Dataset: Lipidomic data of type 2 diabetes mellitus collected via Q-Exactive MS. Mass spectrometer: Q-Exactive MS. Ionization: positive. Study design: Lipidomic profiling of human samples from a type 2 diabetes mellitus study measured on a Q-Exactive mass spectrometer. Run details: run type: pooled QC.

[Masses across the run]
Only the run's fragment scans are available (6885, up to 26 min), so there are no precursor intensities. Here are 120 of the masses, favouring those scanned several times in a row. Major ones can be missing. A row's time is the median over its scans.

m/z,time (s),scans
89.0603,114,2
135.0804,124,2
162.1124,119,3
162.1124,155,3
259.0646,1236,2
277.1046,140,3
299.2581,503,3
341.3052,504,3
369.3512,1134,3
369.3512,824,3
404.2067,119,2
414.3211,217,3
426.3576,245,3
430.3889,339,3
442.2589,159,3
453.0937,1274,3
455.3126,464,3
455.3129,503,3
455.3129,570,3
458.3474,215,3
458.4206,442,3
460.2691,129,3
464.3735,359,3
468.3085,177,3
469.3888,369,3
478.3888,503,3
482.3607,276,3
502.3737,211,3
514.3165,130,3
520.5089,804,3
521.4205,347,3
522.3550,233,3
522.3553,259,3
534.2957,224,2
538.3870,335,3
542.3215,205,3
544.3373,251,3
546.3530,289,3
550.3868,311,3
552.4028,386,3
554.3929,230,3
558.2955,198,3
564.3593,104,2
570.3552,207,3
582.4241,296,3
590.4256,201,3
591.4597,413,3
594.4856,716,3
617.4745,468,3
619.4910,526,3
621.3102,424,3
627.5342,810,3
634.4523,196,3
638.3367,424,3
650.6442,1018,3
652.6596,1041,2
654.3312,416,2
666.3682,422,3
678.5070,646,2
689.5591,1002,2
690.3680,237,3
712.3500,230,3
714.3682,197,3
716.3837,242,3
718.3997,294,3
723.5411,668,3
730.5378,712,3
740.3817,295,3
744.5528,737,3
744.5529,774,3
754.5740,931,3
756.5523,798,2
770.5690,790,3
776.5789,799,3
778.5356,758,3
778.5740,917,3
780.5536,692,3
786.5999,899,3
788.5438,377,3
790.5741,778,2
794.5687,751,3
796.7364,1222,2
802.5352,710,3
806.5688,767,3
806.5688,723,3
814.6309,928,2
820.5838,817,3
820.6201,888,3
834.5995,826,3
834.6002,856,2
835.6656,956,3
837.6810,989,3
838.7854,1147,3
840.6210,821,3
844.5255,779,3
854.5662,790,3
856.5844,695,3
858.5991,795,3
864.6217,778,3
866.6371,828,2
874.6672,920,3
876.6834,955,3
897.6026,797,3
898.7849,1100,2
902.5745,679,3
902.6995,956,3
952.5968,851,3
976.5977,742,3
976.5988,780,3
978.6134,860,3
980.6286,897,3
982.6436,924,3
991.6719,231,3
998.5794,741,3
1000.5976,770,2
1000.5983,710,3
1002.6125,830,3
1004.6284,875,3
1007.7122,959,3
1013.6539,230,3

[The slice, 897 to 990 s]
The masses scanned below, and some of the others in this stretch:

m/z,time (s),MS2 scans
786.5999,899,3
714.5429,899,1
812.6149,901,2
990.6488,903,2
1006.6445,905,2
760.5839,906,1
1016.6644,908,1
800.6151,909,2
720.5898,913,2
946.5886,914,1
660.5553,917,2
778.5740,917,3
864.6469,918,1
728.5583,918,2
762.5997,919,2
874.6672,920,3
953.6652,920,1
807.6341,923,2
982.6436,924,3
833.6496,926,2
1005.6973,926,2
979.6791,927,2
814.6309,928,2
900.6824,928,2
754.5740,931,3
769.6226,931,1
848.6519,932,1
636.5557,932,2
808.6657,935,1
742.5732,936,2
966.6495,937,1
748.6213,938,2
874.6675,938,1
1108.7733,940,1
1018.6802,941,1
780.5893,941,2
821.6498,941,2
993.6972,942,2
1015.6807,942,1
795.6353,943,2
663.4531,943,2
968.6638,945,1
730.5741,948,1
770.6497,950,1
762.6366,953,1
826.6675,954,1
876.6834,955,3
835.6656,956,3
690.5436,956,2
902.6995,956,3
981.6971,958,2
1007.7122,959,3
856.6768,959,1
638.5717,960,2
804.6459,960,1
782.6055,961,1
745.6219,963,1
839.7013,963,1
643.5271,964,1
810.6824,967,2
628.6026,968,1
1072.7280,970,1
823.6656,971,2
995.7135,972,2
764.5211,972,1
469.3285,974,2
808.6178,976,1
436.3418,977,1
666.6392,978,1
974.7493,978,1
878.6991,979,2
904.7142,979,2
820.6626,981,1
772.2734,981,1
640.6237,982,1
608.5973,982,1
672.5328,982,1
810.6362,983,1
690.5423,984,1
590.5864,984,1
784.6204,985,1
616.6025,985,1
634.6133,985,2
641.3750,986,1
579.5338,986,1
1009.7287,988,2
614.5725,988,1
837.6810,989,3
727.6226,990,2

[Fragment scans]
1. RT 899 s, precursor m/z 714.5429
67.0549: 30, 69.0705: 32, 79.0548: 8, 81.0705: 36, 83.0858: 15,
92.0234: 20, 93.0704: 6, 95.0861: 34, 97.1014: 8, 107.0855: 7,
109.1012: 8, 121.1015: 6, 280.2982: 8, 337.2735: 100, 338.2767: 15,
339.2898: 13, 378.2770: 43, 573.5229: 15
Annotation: Ion formula probably C40H77NO7P+.
Peaks:
378.2770 C19H41NO4P+
339.2898 C21H39O3+
337.2735 C21H37O3+
121.1015 C9H13+
109.1012 C8H13+
107.0855 C8H11+
97.1014 C7H13+
95.0861 C7H11+
93.0704 C7H9+
83.0858 C6H11+
81.0705 C6H9+
79.0548 C6H7+
69.0705 C5H9+
67.0549 C5H7+

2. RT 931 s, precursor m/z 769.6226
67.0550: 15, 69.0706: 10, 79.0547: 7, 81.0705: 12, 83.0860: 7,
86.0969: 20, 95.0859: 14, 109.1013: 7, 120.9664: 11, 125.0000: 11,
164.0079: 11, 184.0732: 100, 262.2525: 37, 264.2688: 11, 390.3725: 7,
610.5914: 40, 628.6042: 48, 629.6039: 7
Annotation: Composition C44H86N2O6P+; not identified further. (p = 0.92). Class: Organic phosphoric acids and derivatives.
Peaks:
628.6042 C42H78NO2+ (loss of C2H8NO4P)
264.2688 C18H34N+
184.0732 C5H15NO4P+
125.0000 C2H6O4P+
109.1013 C8H13+
95.0859 C7H11+
86.0969 C5H12N+
83.0860 C6H11+
81.0705 C6H9+
79.0547 C6H7+
69.0706 C5H9+
67.0550 C5H7+

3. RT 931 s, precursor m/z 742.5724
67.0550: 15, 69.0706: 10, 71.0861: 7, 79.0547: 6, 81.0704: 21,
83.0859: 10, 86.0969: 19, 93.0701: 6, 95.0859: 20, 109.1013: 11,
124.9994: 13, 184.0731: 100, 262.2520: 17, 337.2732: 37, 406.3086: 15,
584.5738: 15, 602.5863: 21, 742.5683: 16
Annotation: Composition C42H81NO7P+; not identified further. (p = 0.94). Class: Glycerophospholipids.
Peaks:
742.5683 precursor
406.3086 C21H45NO4P+
184.0731 C5H15NO4P+
124.9994 C2H6O4P+
109.1013 C8H13+
95.0859 C7H11+
93.0701 C7H9+
86.0969 C5H12N+
83.0859 C6H11+
81.0704 C6H9+
79.0547 C6H7+
71.0861 C5H11+
69.0706 C5H9+
67.0550 C5H7+

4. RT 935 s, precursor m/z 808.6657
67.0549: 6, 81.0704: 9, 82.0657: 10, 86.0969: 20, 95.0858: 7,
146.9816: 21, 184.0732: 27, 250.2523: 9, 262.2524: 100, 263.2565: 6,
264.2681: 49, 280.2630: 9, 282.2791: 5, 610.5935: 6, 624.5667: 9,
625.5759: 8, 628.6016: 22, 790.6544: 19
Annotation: [M+H]+ of HexCer 42:3;O2, C48H89NO8 (rule-based lipid annotation).
Peaks:
610.5935 C42H76NO+ (loss of C6H14O7)
282.2791 C18H36NO+
95.0858 C7H11+
82.0657 C5H8N+
81.0704 C6H9+
67.0549 C5H7+

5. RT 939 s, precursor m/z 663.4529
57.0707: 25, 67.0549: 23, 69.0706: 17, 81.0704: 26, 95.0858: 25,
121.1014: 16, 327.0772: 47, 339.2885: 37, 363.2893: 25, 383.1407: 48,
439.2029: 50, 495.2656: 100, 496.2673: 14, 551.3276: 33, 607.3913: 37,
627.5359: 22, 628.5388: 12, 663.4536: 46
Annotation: Ion C42H64O4P+, likely [M+H]+ of C42H63O4P; structure open. (p = 0.96).
Peaks:
663.4536 precursor
607.3913 C38H56O4P+ (loss of C4H8)
495.2656 C30H40O4P+ (loss of C12H24)
383.1407 C22H24O4P+
121.1014 C9H13+
95.0858 C7H11+
81.0704 C6H9+
69.0706 C5H9+
67.0549 C5H7+
57.0707 C4H9+

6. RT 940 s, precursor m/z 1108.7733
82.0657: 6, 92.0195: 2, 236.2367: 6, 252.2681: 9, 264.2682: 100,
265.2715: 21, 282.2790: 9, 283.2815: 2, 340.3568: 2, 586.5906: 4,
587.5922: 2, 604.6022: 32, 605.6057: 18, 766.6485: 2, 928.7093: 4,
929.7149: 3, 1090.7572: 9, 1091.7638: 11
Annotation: Composition C58H110NO18+; not identified further.

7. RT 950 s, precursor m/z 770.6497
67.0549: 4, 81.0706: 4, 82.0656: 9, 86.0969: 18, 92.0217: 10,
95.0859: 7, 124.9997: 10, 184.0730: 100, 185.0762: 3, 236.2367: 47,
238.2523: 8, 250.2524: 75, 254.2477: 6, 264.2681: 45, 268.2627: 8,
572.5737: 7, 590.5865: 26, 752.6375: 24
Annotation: [M+H]+ of HexCer 39:1;O2, C45H87NO8 (rule-based lipid annotation).
Peaks:
254.2477 C16H32NO+
95.0859 C7H11+
82.0656 C5H8N+

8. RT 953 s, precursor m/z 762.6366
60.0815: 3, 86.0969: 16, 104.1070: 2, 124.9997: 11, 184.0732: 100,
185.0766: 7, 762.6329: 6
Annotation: ether phosphatidylcholine; PC O-35:0; C43H88NO7P; [M+H]+. Sum composition; the individual chains are not resolved.
Peaks:
762.6329 precursor
184.0732 C5H15NO4P+
124.9997 C2H6O4P+
86.0969 C5H12N+

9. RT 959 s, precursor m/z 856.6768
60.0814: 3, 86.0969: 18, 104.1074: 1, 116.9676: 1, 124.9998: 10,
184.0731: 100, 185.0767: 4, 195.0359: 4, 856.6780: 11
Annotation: Composition C49H95NO8P+; not identified further. (p = 0.99). Class: Glycerophospholipids.
Peaks:
856.6780 precursor
184.0731 C5H15NO4P+
124.9998 C2H6O4P+
86.0969 C5H12N+

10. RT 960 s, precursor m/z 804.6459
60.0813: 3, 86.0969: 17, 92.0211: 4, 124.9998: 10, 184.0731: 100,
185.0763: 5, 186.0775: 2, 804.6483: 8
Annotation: [M+H]+ of PC 37:0, C45H90NO8P (rule-based lipid annotation). Sum composition; the individual chains are not resolved.
Peaks:
804.6483 precursor
184.0731 C5H15NO4P+
124.9998 C2H6O4P+
86.0969 C5H12N+

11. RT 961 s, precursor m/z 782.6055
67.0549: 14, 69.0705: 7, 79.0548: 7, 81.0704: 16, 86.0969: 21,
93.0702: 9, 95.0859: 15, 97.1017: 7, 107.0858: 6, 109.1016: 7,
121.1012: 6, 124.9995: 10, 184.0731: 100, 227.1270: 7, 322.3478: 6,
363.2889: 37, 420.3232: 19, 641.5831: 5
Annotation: Composition C45H85NO7P+; not identified further. (p = 0.97). Class: Glycerophospholipids.
Peaks:
420.3232 C26H44O4+•
322.3478 C22H44N+
184.0731 C5H15NO4P+
124.9995 C2H6O4P+
121.1012 C9H13+
109.1016 C8H13+
107.0858 C8H11+
97.1017 C7H13+
95.0859 C7H11+
93.0702 C7H9+
86.0969 C5H12N+
81.0704 C6H9+
79.0548 C6H7+
69.0705 C5H9+
67.0549 C5H7+

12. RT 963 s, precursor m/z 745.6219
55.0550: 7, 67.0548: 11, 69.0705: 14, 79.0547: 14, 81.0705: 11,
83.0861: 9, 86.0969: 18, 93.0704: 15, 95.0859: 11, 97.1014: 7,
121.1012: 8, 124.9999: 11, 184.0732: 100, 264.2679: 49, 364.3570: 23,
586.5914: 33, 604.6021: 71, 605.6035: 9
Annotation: Composition C42H86N2O6P+; not identified further. (p = 0.98). Class: Organic phosphoric acids and derivatives.
Peaks:
184.0732 C5H15NO4P+
124.9999 C2H6O4P+
121.1012 C9H13+
97.1014 C7H13+
95.0859 C7H11+
93.0704 C7H9+
86.0969 C5H12N+
83.0861 C6H11+
81.0705 C6H9+
79.0547 C6H7+
69.0705 C5H9+
67.0548 C5H7+
55.0550 C4H7+

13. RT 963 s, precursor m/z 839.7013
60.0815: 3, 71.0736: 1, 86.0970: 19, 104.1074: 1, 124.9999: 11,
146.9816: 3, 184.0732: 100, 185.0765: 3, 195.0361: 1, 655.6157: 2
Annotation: Ion C49H96N2O6P+, likely [M+H]+ of C49H95N2O6P; structure open. (p = 0.96).
Peaks:
184.0732 C5H15NO4P+
124.9999 C2H6O4P+
86.0970 C5H12N+

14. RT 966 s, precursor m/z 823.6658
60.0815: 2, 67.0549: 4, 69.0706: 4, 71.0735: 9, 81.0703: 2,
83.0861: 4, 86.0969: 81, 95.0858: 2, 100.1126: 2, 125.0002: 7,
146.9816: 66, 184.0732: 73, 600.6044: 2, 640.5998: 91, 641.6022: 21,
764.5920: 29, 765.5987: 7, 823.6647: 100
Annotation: [M+Na]+ of SM 41:1;O2, C46H93N2O6P. (p = 0.97).
Peaks:
823.6647 precursor
640.5998 C41H79NNaO2+ (loss of C5H14NO4P)
146.9816 C2H5NaO4P+
86.0969 C5H12N+
83.0861 C6H11+
69.0706 C5H9+
67.0549 C5H7+

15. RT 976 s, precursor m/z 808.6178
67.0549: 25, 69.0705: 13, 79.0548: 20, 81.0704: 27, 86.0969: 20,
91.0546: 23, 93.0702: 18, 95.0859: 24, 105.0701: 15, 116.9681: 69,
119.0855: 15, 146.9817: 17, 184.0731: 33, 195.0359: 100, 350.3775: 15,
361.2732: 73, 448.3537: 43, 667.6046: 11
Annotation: Composition C47H87NO7P+; not identified further. (p = 0.93). Class: Glycerophospholipids.
Peaks:
667.6046 C45H79O3+ (loss of C2H8NO4P)
184.0731 C5H15NO4P+
119.0855 C9H11+
105.0701 C8H9+
95.0859 C7H11+
93.0702 C7H9+
91.0546 C7H7+
86.0969 C5H12N+
81.0704 C6H9+
79.0548 C6H7+
69.0705 C5H9+
67.0549 C5H7+

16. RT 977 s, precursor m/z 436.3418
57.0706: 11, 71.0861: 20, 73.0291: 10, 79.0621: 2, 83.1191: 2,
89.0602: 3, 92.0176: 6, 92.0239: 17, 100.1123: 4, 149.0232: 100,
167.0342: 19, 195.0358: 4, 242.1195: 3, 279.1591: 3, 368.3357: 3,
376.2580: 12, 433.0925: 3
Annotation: Ion C26H46NO4+, likely [M+NH4]+ of C26H42O4; structure open. (p = 0.89). Class: Benzene and substituted derivatives.
Structure candidates for C26H42O4 [M+NH4]+, most likely first:
Dinonyl phthalate, CCCCCCCCCOC(=O)c1ccccc1C(=O)OCCCCCCCCC: 11%
Octyl decyl phthalate, CCCCCCCCCCOC(=O)c1ccccc1C(=O)OCCCCCCCC: 5%
1-O-heptyl 2-O-undecyl benzene-1,2-dicarboxylate, CCCCCCCCCCCOC(=O)c1ccccc1C(=O)OCCCCCCC: 4%
bis(2-ethylheptyl) benzene-1,2-dicarboxylate, CCCCCC(CC)COC(=O)c1ccccc1C(=O)OCC(CC)CCCCC: 3%
not listed: 77%
Peaks:
167.0342 C8H7O4+
149.0232 C8H5O3+
73.0291 C3H5O2+
71.0861 C5H11+
57.0706 C4H9+

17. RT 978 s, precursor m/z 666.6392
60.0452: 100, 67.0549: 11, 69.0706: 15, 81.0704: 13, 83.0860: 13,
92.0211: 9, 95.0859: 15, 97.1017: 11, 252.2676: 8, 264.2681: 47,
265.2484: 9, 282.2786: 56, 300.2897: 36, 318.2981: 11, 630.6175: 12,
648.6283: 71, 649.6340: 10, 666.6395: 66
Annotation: A weak lead: Cer 42:1;O3, C42H83NO4, [M+H]+. (p = 0.54).
Peaks:
666.6395 precursor
300.2897 C18H38NO2+
97.1017 C7H13+
95.0859 C7H11+
83.0860 C6H11+
81.0704 C6H9+
69.0706 C5H9+
67.0549 C5H7+
60.0452 C2H6NO+

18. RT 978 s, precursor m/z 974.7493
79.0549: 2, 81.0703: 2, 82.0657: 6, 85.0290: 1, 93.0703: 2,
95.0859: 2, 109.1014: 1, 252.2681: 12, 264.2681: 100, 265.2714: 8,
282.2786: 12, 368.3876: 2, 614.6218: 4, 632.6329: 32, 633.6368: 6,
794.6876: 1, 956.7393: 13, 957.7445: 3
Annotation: Composition C54H104NO13+; not identified further.

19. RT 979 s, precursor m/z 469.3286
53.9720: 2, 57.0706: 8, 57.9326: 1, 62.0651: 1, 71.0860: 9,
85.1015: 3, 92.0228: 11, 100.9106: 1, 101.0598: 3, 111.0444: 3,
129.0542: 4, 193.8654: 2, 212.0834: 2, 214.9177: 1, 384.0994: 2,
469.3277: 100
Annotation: Low-mass fragments fit 111.0444 C6H7O2+, 101.0598 C5H9O2+, 85.1015 C6H13+, 71.0860 C5H11+, 57.0706 C4H9+.

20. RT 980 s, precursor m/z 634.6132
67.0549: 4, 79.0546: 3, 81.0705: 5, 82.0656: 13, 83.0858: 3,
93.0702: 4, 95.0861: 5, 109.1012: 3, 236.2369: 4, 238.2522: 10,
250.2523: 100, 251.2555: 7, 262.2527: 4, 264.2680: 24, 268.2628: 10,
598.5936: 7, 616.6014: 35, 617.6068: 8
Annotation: Composition C41H80NO3+; not identified further.

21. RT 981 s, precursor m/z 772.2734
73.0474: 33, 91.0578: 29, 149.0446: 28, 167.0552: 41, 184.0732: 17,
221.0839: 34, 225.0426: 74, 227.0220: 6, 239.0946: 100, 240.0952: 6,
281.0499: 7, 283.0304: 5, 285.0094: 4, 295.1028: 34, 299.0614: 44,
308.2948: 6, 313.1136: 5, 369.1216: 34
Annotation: Likely siloxane background ion. (p = 0.95)

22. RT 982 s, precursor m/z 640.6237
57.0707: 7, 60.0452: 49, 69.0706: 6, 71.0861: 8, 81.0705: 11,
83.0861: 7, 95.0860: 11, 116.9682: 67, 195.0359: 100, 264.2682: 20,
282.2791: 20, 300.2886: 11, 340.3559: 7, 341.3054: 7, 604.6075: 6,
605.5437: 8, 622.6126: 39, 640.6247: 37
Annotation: Composition C40H82NO4+; not identified further.

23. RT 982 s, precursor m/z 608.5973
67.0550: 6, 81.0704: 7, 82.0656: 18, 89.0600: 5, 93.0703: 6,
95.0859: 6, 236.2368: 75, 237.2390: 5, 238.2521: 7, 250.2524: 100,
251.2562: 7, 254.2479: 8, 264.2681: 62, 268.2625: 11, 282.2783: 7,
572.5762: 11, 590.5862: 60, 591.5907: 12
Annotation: Cer 39:1;O2, C39H77NO3, [M+H]+; ceramide by its class-specific fragments. Sum composition; the individual chains are not resolved.
Peaks:
572.5762 C39H74NO+ (loss of 2 H2O)
254.2479 C16H32NO+
95.0859 C7H11+
93.0703 C7H9+
82.0656 C5H8N+
81.0704 C6H9+
67.0550 C5H7+

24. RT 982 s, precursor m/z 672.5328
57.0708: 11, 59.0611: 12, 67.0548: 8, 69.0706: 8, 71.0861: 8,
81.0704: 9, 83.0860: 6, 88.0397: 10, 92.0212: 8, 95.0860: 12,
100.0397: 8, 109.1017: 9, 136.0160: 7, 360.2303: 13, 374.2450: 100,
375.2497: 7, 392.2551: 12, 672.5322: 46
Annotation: Low-mass fragments fit 109.1017 C8H13+, 100.0397 C4H6NO2+, 95.0860 C7H11+, 88.0397 C3H6NO2+, 83.0860 C6H11+, 81.0704 C6H9+, 71.0861 C5H11+, 69.0706 C5H9+, 67.0548 C5H7+.

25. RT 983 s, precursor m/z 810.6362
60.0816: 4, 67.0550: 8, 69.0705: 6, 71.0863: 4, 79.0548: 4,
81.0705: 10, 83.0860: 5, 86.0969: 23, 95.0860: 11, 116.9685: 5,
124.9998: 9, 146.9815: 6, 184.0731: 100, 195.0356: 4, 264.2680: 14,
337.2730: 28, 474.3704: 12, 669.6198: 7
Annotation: Ion formula probably C47H89NO7P+. (p = 0.78). Class: Glycerophospholipids.
Peaks:
669.6198 C45H81O3+ (loss of C2H8NO4P)
474.3704 C26H53NO4P+
184.0731 C5H15NO4P+
124.9998 C2H6O4P+
95.0860 C7H11+
86.0969 C5H12N+
83.0860 C6H11+
81.0705 C6H9+
79.0548 C6H7+
71.0863 C5H11+
69.0705 C5H9+
67.0550 C5H7+
60.0816 C3H10N+

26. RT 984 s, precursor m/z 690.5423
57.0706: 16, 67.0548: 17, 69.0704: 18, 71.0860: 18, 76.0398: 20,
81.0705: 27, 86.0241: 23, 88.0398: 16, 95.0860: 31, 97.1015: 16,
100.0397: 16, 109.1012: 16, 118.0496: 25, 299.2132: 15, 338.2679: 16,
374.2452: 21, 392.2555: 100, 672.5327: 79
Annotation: Losses from the precursor: H2O to 672.5327. Low-mass fragments fit 109.1012 C8H13+, 100.0397 C4H6NO2+, 97.1015 C7H13+, 95.0860 C7H11+, 88.0398 C3H6NO2+, 86.0241 C3H4NO2+, 81.0705 C6H9+, 76.0398 C2H6NO2+, 71.0860 C5H11+, 69.0704 C5H9+, 67.0548 C5H7+, 57.0706 C4H9+.

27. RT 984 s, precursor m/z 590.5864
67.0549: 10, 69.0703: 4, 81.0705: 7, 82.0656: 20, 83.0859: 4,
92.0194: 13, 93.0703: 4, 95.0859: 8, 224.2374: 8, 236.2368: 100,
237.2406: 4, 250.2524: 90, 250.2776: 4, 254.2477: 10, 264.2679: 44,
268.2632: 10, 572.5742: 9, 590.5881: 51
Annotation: Comes out with scan 23, and the two masses fit one molecule, C39H77NO3, as [M+H]+ there and [M+H-H2O]+ here. That would make the ion C39H76NO2+.

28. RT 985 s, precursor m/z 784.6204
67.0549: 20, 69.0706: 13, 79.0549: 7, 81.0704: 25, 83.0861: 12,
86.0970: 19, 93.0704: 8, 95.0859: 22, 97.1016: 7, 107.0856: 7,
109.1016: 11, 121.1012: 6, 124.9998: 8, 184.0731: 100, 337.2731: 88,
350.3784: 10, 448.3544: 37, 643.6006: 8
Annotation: Composition C45H87NO7P+; not identified further. (p = 0.95). Class: Glycerophospholipids.
Peaks:
448.3544 C28H48O4+•
350.3784 C24H48N+
184.0731 C5H15NO4P+
124.9998 C2H6O4P+
121.1012 C9H13+
109.1016 C8H13+
107.0856 C8H11+
97.1016 C7H13+
95.0859 C7H11+
93.0704 C7H9+
86.0970 C5H12N+
83.0861 C6H11+
81.0704 C6H9+
79.0549 C6H7+
69.0706 C5H9+
67.0549 C5H7+

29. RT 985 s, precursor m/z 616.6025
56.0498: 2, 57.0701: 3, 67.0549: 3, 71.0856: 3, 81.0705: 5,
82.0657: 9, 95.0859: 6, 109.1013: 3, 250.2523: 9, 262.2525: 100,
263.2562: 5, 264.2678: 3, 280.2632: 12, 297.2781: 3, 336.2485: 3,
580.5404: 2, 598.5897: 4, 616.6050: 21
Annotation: Composition C41H78NO2+; not identified further.

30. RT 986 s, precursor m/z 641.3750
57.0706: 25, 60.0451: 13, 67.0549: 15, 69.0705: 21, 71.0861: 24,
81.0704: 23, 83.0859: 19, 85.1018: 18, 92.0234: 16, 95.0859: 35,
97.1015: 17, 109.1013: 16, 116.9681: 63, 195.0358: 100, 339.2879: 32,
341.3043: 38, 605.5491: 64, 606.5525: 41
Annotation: Low-mass fragments fit 109.1013 C8H13+, 97.1015 C7H13+, 95.0859 C7H11+, 85.1018 C6H13+, 83.0859 C6H11+, 81.0704 C6H9+, 71.0861 C5H11+, 69.0705 C5H9+, 67.0549 C5H7+, 60.0451 C2H6NO+, 57.0706 C4H9+.

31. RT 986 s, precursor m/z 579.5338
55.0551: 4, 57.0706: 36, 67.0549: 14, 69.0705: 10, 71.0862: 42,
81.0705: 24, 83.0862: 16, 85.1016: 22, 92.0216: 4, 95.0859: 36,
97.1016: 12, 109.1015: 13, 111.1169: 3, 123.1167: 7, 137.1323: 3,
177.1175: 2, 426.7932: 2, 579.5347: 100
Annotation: Composition C37H71O4+; not identified further. (p = 1.00). Class: Glycerolipids.
Peaks:
579.5347 precursor
137.1323 C10H17+
123.1167 C9H15+
111.1169 C8H15+
109.1015 C8H13+
97.1016 C7H13+
95.0859 C7H11+
85.1016 C6H13+
83.0862 C6H11+
81.0705 C6H9+
71.0862 C5H11+
69.0705 C5H9+
67.0549 C5H7+
57.0706 C4H9+
55.0551 C4H7+

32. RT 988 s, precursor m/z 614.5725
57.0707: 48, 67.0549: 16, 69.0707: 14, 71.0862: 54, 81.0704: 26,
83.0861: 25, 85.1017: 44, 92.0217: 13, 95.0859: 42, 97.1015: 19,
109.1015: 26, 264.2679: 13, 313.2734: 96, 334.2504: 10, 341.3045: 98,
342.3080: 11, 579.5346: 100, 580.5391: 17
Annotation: [M+NH4]+ of DG 16:0_18:0, C37H72O5 (rule-based lipid annotation).
Peaks:
579.5346 C37H71O4+ (loss of H2O + NH3)
109.1015 C8H13+
97.1015 C7H13+
95.0859 C7H11+
85.1017 C6H13+
83.0861 C6H11+
81.0704 C6H9+
71.0862 C5H11+
69.0707 C5H9+
67.0549 C5H7+
57.0707 C4H9+

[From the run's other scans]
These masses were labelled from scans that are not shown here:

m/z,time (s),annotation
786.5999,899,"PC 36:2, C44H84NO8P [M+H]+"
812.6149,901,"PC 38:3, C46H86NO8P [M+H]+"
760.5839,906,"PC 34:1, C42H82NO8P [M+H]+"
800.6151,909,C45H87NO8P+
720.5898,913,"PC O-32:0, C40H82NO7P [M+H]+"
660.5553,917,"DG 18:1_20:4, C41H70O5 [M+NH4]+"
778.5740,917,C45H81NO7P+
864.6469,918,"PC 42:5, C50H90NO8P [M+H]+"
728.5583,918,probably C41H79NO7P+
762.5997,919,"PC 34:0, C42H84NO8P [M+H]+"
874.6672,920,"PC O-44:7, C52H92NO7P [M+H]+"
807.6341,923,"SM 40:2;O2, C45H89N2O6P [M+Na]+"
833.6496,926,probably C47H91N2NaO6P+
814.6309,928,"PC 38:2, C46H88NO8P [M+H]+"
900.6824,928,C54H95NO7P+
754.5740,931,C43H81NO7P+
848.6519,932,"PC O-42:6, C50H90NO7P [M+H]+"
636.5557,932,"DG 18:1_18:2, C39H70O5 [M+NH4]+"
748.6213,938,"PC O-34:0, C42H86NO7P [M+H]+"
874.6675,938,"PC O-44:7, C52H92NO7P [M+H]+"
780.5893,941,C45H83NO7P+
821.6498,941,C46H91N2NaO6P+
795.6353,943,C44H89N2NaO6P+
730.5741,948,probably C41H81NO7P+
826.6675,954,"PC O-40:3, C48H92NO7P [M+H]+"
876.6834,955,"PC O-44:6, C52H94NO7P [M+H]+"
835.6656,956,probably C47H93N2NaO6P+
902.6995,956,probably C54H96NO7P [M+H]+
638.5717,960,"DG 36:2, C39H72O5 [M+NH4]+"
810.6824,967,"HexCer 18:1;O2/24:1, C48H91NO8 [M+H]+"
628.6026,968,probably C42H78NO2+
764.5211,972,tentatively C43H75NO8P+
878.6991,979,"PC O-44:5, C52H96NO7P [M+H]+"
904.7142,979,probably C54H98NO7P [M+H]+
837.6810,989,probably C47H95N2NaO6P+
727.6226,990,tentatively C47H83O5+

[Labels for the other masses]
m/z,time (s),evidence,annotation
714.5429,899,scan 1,tentatively C40H77NO7P+
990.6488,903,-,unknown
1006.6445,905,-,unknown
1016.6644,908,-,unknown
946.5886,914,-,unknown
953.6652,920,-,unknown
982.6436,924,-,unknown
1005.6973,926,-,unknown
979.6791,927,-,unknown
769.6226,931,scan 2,C44H86N2O6P+
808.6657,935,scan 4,"HexCer 42:3;O2, C48H89NO8 [M+H]+"
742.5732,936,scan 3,C42H81NO7P+
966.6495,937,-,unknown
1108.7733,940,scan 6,probably C58H110NO18+
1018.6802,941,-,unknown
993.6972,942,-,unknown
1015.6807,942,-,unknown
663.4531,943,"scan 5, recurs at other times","probably C42H63O4P [M+H]+ (perhaps background, or a peak's tail)"
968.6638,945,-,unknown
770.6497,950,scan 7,"HexCer 39:1;O2, C45H87NO8 [M+H]+"
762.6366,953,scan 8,"PC O-35:0, C43H88NO7P [M+H]+"
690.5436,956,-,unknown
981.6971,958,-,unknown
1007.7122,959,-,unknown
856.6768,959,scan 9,C49H95NO8P+
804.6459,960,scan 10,"PC 37:0, C45H90NO8P [M+H]+"
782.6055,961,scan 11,C45H85NO7P+
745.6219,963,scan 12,C42H86N2O6P+
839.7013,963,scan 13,probably C49H95N2O6P [M+H]+
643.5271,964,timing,probably [M+Na]+ of the molecule that gives 638.5717 (DG 36:2)
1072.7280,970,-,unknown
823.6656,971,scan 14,"SM 41:1;O2, C46H93N2O6P [M+Na]+"
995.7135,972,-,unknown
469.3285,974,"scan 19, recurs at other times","unknown (perhaps background, or a peak's tail)"
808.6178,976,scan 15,C47H87NO7P+
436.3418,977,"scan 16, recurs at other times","probably C26H42O4 [M+NH4]+ (perhaps background, or a peak's tail)"
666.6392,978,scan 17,"tentatively Cer 42:1;O3, C42H83NO4 [M+H]+"
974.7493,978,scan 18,probably C54H104NO13+
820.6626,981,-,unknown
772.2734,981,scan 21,probably a siloxane background ion
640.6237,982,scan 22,probably C40H82NO4+
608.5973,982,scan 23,"Cer 39:1;O2, C39H77NO3 [M+H]+"
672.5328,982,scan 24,unknown
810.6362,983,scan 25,tentatively C47H89NO7P+
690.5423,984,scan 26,unknown
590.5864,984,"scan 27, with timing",probably [M+H-H2O]+ of the molecule that gives 608.5973 (Cer 39:1;O2)
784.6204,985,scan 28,C45H87NO7P+
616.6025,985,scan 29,probably C41H78NO2+
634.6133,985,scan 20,probably C41H80NO3+
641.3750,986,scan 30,unknown
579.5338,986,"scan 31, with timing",probably [M+H-H2O]+ of the molecule that gives 614.5725 (DG 16:0_18:0)
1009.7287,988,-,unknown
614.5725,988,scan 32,"DG 16:0_18:0, C37H72O5 [M+NH4]+"

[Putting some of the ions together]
- At 960 s, 2 masses probably come from one molecule, DG 36:2 (C39H72O5): 638.5717 [M+NH4]+ and 643.5271 [M+Na]+.
- At 982 s, 2 masses probably come from one molecule, Cer 39:1;O2 (C39H77NO3): 608.5973 [M+H]+ and 590.5864 [M+H-H2O]+.
- At 988 s, 2 masses probably come from one molecule, DG 16:0_18:0 (C37H72O5): 614.5725 [M+NH4]+ and 579.5338 [M+H-H2O]+.